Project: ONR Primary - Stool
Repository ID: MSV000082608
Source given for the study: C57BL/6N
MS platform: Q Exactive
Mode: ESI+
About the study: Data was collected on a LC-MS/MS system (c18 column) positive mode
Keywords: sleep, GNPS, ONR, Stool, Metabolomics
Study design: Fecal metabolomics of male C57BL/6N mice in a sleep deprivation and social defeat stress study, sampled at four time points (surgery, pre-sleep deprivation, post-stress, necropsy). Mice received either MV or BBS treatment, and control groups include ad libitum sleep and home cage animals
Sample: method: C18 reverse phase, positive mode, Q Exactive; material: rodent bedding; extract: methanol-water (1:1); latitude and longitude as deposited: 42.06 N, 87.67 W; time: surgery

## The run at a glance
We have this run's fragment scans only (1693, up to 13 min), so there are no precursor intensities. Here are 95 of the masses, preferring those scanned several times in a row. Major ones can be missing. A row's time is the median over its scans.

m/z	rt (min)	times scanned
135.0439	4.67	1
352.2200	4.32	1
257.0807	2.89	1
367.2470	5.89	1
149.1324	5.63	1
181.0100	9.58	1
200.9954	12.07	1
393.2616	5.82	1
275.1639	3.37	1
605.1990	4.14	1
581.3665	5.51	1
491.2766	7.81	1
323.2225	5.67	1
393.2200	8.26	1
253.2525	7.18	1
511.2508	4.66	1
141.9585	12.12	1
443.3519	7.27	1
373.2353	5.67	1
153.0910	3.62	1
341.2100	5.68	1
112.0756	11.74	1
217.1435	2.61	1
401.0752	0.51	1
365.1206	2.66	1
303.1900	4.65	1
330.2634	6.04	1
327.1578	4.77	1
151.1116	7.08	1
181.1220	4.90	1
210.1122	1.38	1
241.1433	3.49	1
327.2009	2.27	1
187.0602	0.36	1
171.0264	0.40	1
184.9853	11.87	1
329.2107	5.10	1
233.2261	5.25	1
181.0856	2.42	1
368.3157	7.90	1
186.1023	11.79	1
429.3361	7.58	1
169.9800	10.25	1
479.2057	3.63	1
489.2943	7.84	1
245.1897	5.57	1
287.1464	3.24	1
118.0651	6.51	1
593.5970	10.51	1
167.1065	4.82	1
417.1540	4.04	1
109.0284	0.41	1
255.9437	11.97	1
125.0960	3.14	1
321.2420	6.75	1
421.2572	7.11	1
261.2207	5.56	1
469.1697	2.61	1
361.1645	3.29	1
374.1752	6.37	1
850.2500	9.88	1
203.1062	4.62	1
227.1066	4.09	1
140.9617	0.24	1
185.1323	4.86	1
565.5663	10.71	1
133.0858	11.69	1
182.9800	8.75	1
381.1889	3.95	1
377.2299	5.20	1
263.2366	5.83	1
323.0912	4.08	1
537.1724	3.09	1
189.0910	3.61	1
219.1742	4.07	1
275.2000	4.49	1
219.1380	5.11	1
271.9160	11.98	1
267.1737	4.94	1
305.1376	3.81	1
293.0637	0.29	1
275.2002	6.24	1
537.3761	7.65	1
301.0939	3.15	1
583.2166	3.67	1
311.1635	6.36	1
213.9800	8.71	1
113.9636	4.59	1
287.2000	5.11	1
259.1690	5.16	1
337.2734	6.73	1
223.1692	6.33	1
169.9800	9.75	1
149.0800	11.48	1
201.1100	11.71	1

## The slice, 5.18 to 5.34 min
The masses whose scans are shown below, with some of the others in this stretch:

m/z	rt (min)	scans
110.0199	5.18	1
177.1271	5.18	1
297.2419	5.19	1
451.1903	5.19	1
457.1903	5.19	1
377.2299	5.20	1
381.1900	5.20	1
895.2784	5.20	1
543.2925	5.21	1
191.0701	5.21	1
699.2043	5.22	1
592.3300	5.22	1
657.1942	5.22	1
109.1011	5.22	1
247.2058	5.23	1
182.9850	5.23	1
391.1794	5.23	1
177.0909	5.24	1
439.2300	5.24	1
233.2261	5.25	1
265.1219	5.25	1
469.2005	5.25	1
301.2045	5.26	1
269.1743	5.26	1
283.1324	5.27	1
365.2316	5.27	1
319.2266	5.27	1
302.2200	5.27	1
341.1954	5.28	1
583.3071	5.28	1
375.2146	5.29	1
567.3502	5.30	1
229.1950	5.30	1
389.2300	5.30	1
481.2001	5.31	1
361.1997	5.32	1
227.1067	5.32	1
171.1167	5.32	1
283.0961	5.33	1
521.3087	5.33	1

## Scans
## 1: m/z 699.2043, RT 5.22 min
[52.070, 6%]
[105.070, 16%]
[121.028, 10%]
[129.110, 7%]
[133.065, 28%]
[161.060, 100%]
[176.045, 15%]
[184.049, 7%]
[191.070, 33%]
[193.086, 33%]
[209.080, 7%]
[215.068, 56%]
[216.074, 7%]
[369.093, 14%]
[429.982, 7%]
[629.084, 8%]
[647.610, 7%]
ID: Tentatively COc1cc(C(O)C(COC(=O)c2ccc(O)cc2)Oc2c(OC)cc(C=CCOC(=O)c3ccc(O)cc3)cc2OC)cc(OC)c1O or a related isomer (C36H36O13, [M+Na]+). Confidence 0.51. Likely class: Furanoid lignans.
Chance of each structure for C36H36O13 [M+Na]+:
  COc1cc(C(O)C(COC(=O)c2ccc(O)cc2)Oc2c(OC)cc(C=CCOC(=O)c3ccc(O)cc3)cc2OC)cc(OC)c1O (0.25)
  Quiquelignan f, COc1ccc(C(O)C(COC(=O)c2ccc(O)cc2)Oc2c(OC)cc(C=CCOC(=O)c3ccc(O)cc3)cc2OC)c(OC)c1O (0.10)
  something else (0.65)
Assigned peaks:
  215.068 = C11H12NaO3+
  209.080 = C11H13O4+
  193.086 = C11H13O3+
  191.070 = C11H11O3+
  176.045 = C8H9NaO3+•
  161.060 = C10H9O2+
  133.065 = C9H9O+
  121.028 = C7H5O2+
  105.070 = C8H9+

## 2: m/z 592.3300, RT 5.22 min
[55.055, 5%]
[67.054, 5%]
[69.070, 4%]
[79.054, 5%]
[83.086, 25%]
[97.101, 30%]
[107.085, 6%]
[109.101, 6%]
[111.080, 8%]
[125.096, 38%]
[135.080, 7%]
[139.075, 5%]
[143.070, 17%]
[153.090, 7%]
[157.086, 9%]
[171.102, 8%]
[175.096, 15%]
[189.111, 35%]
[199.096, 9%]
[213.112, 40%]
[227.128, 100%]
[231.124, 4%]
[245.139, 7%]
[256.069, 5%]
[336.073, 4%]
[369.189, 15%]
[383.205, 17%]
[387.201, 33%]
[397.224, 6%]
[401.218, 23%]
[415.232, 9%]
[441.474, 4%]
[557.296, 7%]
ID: Ion formula probably C28H50NO12+.
Assigned peaks:
  557.296 = C28H45O11+ (loss of H2O + NH3)
  415.232 = C21H35O8+
  401.218 = C20H33O8+
  387.201 = C19H31O8+
  245.139 = C12H21O5+
  231.124 = C11H19O5+
  227.128 = C12H19O4+
  213.112 = C11H17O4+
  199.096 = C10H15O4+
  189.111 = C9H17O4+
  175.096 = C8H15O4+
  171.102 = C9H15O3+
  157.086 = C8H13O3+
  153.090 = C9H13O2+
  143.070 = C7H11O3+
  139.075 = C8H11O2+
  135.080 = C9H11O+
  125.096 = C8H13O+
  111.080 = C7H11O+
  109.101 = C8H13+
  107.085 = C8H11+
  97.101 = C7H13+
  83.086 = C6H11+
  79.054 = C6H7+
  67.054 = C5H7+
  55.055 = C4H7+

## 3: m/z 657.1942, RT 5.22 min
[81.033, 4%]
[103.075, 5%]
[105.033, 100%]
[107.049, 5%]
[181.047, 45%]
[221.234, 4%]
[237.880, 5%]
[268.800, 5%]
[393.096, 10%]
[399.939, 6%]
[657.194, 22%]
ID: Ranked ion formulas (unconfirmed): C34H34NaO12+ 0.42. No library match.

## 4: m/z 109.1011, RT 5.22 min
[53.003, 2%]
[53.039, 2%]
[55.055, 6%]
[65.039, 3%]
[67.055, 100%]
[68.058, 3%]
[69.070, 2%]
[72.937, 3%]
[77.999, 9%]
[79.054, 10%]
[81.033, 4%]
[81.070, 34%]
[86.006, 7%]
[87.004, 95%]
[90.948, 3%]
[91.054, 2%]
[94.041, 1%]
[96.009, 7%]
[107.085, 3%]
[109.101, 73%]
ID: The ion is C8H13+. Confidence 1.00.
Assigned peaks:
  109.101 = C8H13+ precursor
  81.070 = C6H9+ (loss of C2H4)
  79.054 = C6H7+ (loss of C2H6)
  67.055 = C5H7+ (loss of C3H6)
  55.055 = C4H7+ (loss of C4H6)

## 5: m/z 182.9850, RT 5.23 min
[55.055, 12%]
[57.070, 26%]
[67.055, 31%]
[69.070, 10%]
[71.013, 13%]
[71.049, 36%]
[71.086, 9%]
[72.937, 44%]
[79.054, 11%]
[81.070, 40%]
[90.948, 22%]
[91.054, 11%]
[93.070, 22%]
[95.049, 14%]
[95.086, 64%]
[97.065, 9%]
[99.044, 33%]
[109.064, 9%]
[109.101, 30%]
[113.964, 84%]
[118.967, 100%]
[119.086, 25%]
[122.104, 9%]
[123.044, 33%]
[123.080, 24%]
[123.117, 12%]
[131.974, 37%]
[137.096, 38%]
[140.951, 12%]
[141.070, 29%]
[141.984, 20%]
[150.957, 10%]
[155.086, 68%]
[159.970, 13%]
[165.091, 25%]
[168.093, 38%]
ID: Reads as inorganic or metal-containing ion. This scan alone may not settle the call. Confidence 0.78.

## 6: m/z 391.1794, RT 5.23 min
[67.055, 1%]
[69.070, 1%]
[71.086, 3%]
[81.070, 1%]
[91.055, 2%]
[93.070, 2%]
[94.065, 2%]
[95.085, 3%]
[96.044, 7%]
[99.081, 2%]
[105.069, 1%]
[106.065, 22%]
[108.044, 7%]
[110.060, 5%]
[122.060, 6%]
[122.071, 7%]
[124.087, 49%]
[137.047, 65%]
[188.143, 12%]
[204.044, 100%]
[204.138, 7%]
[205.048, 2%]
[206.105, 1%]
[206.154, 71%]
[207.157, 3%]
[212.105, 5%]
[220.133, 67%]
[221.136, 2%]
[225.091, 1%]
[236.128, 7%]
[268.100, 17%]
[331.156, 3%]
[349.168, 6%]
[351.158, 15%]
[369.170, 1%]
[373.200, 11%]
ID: Fragments with one fitting formula: 124.087 C6H10N3+, 122.071 C6H8N3+, 122.060 C7H8NO+, 110.060 C6H8NO+, 108.044 C6H6NO+, 106.065 C7H8N+, 96.044 C5H6NO+. Ranked ion formulas (unconfirmed): C19H27N4O3S+ 0.34. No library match.

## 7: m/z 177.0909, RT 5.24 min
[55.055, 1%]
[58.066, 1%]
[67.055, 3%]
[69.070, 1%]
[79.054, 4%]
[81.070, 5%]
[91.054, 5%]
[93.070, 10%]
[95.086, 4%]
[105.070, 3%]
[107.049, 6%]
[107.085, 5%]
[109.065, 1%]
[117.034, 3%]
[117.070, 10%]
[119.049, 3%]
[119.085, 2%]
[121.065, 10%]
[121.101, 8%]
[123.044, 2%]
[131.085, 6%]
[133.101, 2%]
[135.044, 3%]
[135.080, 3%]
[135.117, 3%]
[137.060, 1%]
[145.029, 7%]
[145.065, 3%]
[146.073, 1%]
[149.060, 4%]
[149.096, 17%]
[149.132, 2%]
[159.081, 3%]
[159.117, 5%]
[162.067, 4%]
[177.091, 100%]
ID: The ion is C11H13O2+. Confidence 0.99.
Assigned peaks:
  177.091 = C11H13O2+ precursor
  162.067 = C10H10O2+•
  159.081 = C11H11O+ (loss of H2O)
  149.096 = C10H13O+ (loss of CO)
  149.060 = C9H9O2+ (loss of C2H4)
  145.065 = C10H9O+ (loss of CH4O)
  137.060 = C8H9O2+ (loss of C3H4)
  135.080 = C9H11O+ (loss of C2H2O)
  135.044 = C8H7O2+ (loss of C3H6)
  133.101 = C10H13+ (loss of CO2)
  131.085 = C10H11+ (loss of CH2O2)
  123.044 = C7H7O2+ (loss of C4H6)
  121.101 = C9H13+ (loss of C2O2)
  121.065 = C8H9O+ (loss of C3H4O)
  119.085 = C9H11+ (loss of C2H2O2)
  119.049 = C8H7O+ (loss of C3H6O)
  117.070 = C9H9+ (loss of C2H4O2)
  117.034 = C8H5O+ (loss of C3H8O)
  109.065 = C7H9O+ (loss of C4H4O)
  107.085 = C8H11+ (loss of C3H2O2)
  107.049 = C7H7O+ (loss of C4H6O)
  105.070 = C8H9+ (loss of C3H4O2)
  95.086 = C7H11+ (loss of C4H2O2)
  93.070 = C7H9+ (loss of C4H4O2)
  91.054 = C7H7+ (loss of C4H6O2)
  81.070 = C6H9+ (loss of C5H4O2)
  79.054 = C6H7+ (loss of C5H6O2)
  69.070 = C5H9+
  67.055 = C5H7+
  55.055 = C4H7+

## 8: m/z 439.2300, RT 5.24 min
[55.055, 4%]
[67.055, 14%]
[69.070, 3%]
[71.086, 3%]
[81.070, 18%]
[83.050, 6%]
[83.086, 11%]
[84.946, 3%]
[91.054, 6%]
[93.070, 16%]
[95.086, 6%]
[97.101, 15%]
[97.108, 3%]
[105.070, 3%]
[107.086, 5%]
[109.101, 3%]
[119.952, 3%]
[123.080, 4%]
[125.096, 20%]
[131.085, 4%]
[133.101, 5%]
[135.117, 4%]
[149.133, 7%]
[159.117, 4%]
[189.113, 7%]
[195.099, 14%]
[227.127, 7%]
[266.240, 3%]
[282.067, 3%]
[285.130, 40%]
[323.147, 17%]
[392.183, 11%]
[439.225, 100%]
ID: Fragments with one fitting formula: 159.117 C12H15+, 149.133 C11H17+, 135.117 C10H15+, 133.101 C10H13+, 131.085 C10H11+, 125.096 C8H13O+, 123.080 C8H11O+, 109.101 C8H13+, 107.086 C8H11+, 105.070 C8H9+, 97.101 C7H13+, 95.086 C7H11+, 93.070 C7H9+, 91.054 C7H7+, 83.086 C6H11+, 81.070 C6H9+, 71.086 C5H11+, 69.070 C5H9+, 67.055 C5H7+. Formula: undetermined. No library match.

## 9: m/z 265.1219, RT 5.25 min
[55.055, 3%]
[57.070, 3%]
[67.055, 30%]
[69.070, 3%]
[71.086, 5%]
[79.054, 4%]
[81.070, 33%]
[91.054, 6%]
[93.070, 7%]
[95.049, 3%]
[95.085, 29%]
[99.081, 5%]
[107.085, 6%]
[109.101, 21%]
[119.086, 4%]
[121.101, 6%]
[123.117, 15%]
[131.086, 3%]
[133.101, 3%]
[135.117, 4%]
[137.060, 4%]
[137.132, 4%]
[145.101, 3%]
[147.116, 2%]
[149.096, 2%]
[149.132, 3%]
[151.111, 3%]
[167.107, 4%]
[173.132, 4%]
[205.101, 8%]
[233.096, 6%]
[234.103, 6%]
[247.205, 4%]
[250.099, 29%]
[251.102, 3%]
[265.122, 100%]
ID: The ion is C18H17O2+. Confidence 0.99.
Assigned peaks:
  265.122 = C18H17O2+ precursor
  250.099 = C17H14O2+•
  234.103 = C17H14O+•
  233.096 = C17H13O+ (loss of CH4O)
  205.101 = C16H13+ (loss of C2H4O2)
  149.096 = C10H13O+
  145.101 = C11H13+
  137.060 = C8H9O2+
  133.101 = C10H13+
  131.086 = C10H11+
  119.086 = C9H11+
  107.085 = C8H11+
  99.081 = C6H11O+
  95.085 = C7H11+
  95.049 = C6H7O+
  93.070 = C7H9+
  91.054 = C7H7+
  81.070 = C6H9+
  79.054 = C6H7+
  69.070 = C5H9+
  67.055 = C5H7+
  57.070 = C4H9+
  55.055 = C4H7+

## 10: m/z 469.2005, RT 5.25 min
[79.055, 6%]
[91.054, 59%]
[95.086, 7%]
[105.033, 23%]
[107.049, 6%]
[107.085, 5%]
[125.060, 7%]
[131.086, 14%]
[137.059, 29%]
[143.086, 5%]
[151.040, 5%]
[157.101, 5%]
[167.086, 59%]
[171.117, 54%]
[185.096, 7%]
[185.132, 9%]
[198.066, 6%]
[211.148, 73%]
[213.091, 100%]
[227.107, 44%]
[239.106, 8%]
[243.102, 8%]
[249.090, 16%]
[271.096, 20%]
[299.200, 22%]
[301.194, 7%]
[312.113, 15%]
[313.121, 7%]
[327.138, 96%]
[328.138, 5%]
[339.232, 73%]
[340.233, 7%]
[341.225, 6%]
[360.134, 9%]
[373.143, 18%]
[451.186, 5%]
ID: Fragments with one fitting formula: 171.117 C13H15+, 143.086 C11H11+, 131.086 C10H11+, 125.060 C7H9O2+, 107.085 C8H11+, 107.049 C7H7O+, 95.086 C7H11+, 91.054 C7H7+, 79.055 C6H7+. Formula: undetermined. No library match.

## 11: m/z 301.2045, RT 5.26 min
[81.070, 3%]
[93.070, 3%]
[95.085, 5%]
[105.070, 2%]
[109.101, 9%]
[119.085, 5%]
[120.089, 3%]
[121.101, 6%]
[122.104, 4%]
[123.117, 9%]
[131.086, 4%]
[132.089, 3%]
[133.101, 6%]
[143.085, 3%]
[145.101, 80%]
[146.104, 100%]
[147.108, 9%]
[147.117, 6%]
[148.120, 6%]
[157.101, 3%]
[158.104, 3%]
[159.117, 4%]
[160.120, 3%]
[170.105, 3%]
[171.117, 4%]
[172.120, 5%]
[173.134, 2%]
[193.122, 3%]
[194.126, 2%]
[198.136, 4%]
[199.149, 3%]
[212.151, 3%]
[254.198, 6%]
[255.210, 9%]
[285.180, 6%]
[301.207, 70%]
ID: Fragments with one fitting formula: 123.117 C9H15+, 121.101 C9H13+, 109.101 C8H13+. Formula: undetermined. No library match.

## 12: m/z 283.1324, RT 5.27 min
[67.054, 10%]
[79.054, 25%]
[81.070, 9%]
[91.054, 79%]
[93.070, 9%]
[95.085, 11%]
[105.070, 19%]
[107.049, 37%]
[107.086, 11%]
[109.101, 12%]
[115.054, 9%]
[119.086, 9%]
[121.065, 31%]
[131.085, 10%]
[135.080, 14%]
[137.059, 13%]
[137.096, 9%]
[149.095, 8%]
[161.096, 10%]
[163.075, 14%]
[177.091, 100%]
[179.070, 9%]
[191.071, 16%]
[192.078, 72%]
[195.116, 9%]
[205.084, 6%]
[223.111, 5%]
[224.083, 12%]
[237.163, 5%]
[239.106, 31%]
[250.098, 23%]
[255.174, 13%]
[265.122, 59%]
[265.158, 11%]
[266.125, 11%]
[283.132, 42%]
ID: The ion is C18H19O3+. Confidence 0.99.
Assigned peaks:
  283.132 = C18H19O3+ precursor
  265.122 = C18H17O2+ (loss of H2O)
  250.098 = C17H14O2+•
  239.106 = C16H15O2+ (loss of C2H4O)
  224.083 = C15H12O2+•
  223.111 = C16H15O+ (loss of C2H4O2)
  195.116 = C15H15+ (loss of C3H4O3)
  192.078 = C11H12O3+•
  191.071 = C11H11O3+ (loss of C7H8)
  179.070 = C10H11O3+
  177.091 = C11H13O2+
  163.075 = C10H11O2+
  161.096 = C11H13O+
  149.095 = C10H13O+
  137.096 = C9H13O+
  137.059 = C8H9O2+
  135.080 = C9H11O+
  131.085 = C10H11+
  121.065 = C8H9O+
  119.086 = C9H11+
  115.054 = C9H7+
  109.101 = C8H13+
  107.086 = C8H11+
  107.049 = C7H7O+
  105.070 = C8H9+
  95.085 = C7H11+
  93.070 = C7H9+
  91.054 = C7H7+
  81.070 = C6H9+
  79.054 = C6H7+
  67.054 = C5H7+

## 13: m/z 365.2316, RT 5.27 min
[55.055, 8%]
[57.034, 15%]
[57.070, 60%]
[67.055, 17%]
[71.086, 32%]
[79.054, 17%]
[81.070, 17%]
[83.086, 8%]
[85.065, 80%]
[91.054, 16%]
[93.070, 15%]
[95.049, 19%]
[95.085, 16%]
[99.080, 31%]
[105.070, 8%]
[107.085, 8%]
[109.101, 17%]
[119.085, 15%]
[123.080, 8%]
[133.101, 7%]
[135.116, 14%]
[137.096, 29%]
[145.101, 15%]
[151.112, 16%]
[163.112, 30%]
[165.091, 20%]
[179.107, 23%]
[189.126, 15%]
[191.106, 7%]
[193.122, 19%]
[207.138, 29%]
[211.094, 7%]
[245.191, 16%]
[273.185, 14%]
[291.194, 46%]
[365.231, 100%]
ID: Ion formula probably C21H33O5+. This scan alone may not settle the call. Confidence 0.87.
Assigned peaks:
  365.231 = C21H33O5+ precursor
  291.194 = C18H27O3+ (loss of C3H6O2)
  273.185 = C18H25O2+ (loss of C3H8O3)
  245.191 = C17H25O+
  207.138 = C13H19O2+
  193.122 = C12H17O2+
  191.106 = C12H15O2+
  189.126 = C13H17O+
  179.107 = C11H15O2+
  165.091 = C10H13O2+
  163.112 = C11H15O+
  151.112 = C10H15O+
  145.101 = C11H13+
  137.096 = C9H13O+
  135.116 = C10H15+
  133.101 = C10H13+
  123.080 = C8H11O+
  119.085 = C9H11+
  109.101 = C8H13+
  107.085 = C8H11+
  105.070 = C8H9+
  99.080 = C6H11O+
  95.085 = C7H11+
  95.049 = C6H7O+
  93.070 = C7H9+
  91.054 = C7H7+
  85.065 = C5H9O+
  83.086 = C6H11+
  81.070 = C6H9+
  79.054 = C6H7+
  71.086 = C5H11+
  67.055 = C5H7+
  57.070 = C4H9+
  57.034 = C3H5O+
  55.055 = C4H7+

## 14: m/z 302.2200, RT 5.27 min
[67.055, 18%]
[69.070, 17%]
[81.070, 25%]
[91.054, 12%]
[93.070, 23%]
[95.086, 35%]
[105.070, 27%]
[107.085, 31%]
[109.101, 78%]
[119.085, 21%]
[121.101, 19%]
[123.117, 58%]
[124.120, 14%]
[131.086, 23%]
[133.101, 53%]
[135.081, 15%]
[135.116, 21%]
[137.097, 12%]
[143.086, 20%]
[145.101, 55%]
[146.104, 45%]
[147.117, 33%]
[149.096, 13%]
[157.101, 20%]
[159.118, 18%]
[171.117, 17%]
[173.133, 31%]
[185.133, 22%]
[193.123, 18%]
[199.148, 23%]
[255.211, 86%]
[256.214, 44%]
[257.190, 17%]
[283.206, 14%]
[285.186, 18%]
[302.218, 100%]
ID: Losses from the precursor: CH2O2 to 256.214. Fragments with one fitting formula: 149.096 C10H13O+, 147.117 C11H15+, 137.097 C9H13O+, 135.116 C10H15+, 135.081 C9H11O+, 133.101 C10H13+, 123.117 C9H15+, 121.101 C9H13+, 119.085 C9H11+, 109.101 C8H13+, 107.085 C8H11+, 105.070 C8H9+, 95.086 C7H11+, 93.070 C7H9+, 91.054 C7H7+, 81.070 C6H9+, 69.070 C5H9+, 67.055 C5H7+. Formula: undetermined. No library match.

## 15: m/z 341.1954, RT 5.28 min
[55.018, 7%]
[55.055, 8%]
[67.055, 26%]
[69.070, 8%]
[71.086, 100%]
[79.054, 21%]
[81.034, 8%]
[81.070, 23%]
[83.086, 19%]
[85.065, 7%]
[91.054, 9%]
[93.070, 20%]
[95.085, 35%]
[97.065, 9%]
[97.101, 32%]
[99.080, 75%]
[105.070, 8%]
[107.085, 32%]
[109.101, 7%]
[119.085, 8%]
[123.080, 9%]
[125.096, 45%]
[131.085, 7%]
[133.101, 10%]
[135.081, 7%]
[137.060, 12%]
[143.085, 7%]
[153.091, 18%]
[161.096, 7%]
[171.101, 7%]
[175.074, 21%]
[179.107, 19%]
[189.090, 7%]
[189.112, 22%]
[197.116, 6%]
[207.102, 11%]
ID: Ion formula probably C18H29O6+. The call may need more than this one scan. Confidence 0.58.
Assigned peaks:
  207.102 = C12H15O3+
  189.112 = C9H17O4+
  179.107 = C11H15O2+
  171.101 = C9H15O3+
  161.096 = C11H13O+
  153.091 = C9H13O2+
  143.085 = C11H11+
  137.060 = C8H9O2+
  135.081 = C9H11O+
  133.101 = C10H13+
  131.085 = C10H11+
  125.096 = C8H13O+
  123.080 = C8H11O+
  119.085 = C9H11+
  109.101 = C8H13+
  107.085 = C8H11+
  105.070 = C8H9+
  99.080 = C6H11O+
  97.101 = C7H13+
  97.065 = C6H9O+
  95.085 = C7H11+
  93.070 = C7H9+
  91.054 = C7H7+
  85.065 = C5H9O+
  83.086 = C6H11+
  81.070 = C6H9+
  81.034 = C5H5O+
  79.054 = C6H7+
  71.086 = C5H11+
  69.070 = C5H9+
  67.055 = C5H7+
  55.055 = C4H7+
  55.018 = C3H3O+

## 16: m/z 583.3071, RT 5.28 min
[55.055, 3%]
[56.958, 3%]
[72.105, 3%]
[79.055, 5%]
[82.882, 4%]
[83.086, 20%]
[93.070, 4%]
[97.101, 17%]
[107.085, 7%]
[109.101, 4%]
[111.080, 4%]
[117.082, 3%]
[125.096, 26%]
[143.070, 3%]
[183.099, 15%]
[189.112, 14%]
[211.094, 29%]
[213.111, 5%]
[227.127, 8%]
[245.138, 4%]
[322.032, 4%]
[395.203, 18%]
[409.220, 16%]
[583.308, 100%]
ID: Ion formula probably C28H48NaO11+. Confidence 0.51.
Assigned peaks:
  583.308 = C28H48NaO11+ precursor
  409.220 = C20H34NaO7+
  395.203 = C19H32NaO7+
  245.138 = C12H21O5+
  227.127 = C12H19O4+
  211.094 = C9H16NaO4+
  189.112 = C9H17O4+
  183.099 = C8H16NaO3+
  143.070 = C7H11O3+
  125.096 = C8H13O+
  111.080 = C7H11O+
  109.101 = C8H13+
  107.085 = C8H11+
  97.101 = C7H13+
  93.070 = C7H9+
  83.086 = C6H11+
  79.055 = C6H7+
  55.055 = C4H7+

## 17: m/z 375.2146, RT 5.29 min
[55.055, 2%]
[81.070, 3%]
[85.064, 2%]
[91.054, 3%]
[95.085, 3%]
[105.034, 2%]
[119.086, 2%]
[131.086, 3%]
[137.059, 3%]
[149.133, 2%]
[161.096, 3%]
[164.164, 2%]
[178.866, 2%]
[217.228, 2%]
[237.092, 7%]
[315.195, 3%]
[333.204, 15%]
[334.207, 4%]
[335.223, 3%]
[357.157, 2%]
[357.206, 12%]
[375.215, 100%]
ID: Losses from the precursor: C2H2O to 333.204, C2H4O2 to 315.195. Fragments with one fitting formula: 149.133 C11H17+, 131.086 C10H11+, 119.086 C9H11+, 95.085 C7H11+, 91.054 C7H7+, 85.064 C5H9O+, 81.070 C6H9+. Formula: undetermined. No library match.

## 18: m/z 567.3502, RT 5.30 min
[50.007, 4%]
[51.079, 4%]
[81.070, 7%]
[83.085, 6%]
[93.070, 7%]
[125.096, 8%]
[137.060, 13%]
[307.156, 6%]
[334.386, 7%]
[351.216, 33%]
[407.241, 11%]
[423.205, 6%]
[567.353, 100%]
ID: Fragments with one fitting formula: 137.060 C8H9O2+, 125.096 C8H13O+, 93.070 C7H9+, 83.085 C6H11+, 81.070 C6H9+. Ranked ion formulas (unconfirmed): C29H52NaO9+ 0.38. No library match.

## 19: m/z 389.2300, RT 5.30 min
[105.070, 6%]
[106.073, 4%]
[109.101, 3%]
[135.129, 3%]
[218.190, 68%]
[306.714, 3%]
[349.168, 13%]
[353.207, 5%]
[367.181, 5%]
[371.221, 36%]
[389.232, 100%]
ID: Losses from the precursor: H2O to 371.221. Fragments with one fitting formula: 105.070 C8H9+. Formula: undetermined. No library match.

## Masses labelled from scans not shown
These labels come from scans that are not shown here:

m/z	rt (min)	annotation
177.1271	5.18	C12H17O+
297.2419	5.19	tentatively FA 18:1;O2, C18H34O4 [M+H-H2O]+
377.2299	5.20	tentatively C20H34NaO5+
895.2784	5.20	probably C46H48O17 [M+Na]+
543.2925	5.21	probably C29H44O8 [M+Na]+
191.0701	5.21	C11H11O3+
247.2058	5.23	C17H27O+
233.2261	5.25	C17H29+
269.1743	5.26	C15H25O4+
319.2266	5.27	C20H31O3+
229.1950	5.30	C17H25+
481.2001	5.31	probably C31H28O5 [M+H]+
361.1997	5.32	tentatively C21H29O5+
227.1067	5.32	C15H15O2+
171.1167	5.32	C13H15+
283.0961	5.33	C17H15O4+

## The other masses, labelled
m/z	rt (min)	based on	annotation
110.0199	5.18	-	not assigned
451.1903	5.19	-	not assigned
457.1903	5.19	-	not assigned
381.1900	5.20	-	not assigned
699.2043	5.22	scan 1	tentatively COc1cc(C(O)C(COC(=O)c2ccc(O)cc2)Oc2c(OC)cc(C=CCOC(=O)c3ccc(O)cc3)cc2OC)cc(OC)c1O or an isomer, C36H36O13 [M+Na]+
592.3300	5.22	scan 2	tentatively C28H50NO12+
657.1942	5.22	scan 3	not assigned
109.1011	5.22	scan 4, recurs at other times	C8H13+ (perhaps background, or a peak's tail)
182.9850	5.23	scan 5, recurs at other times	probably an inorganic or metal-containing ion (perhaps background, or a peak's tail)
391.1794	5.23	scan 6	not assigned
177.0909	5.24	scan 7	C11H13O2+
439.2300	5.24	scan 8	not assigned
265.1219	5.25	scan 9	C18H17O2+
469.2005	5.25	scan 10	not assigned
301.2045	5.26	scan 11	not assigned
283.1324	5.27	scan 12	C18H19O3+
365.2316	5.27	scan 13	tentatively C21H33O5+
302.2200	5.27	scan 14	not assigned
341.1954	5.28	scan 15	tentatively C18H29O6+
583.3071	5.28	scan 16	tentatively C28H48NaO11+
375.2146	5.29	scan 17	not assigned
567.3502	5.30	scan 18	not assigned
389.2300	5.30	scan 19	not assigned
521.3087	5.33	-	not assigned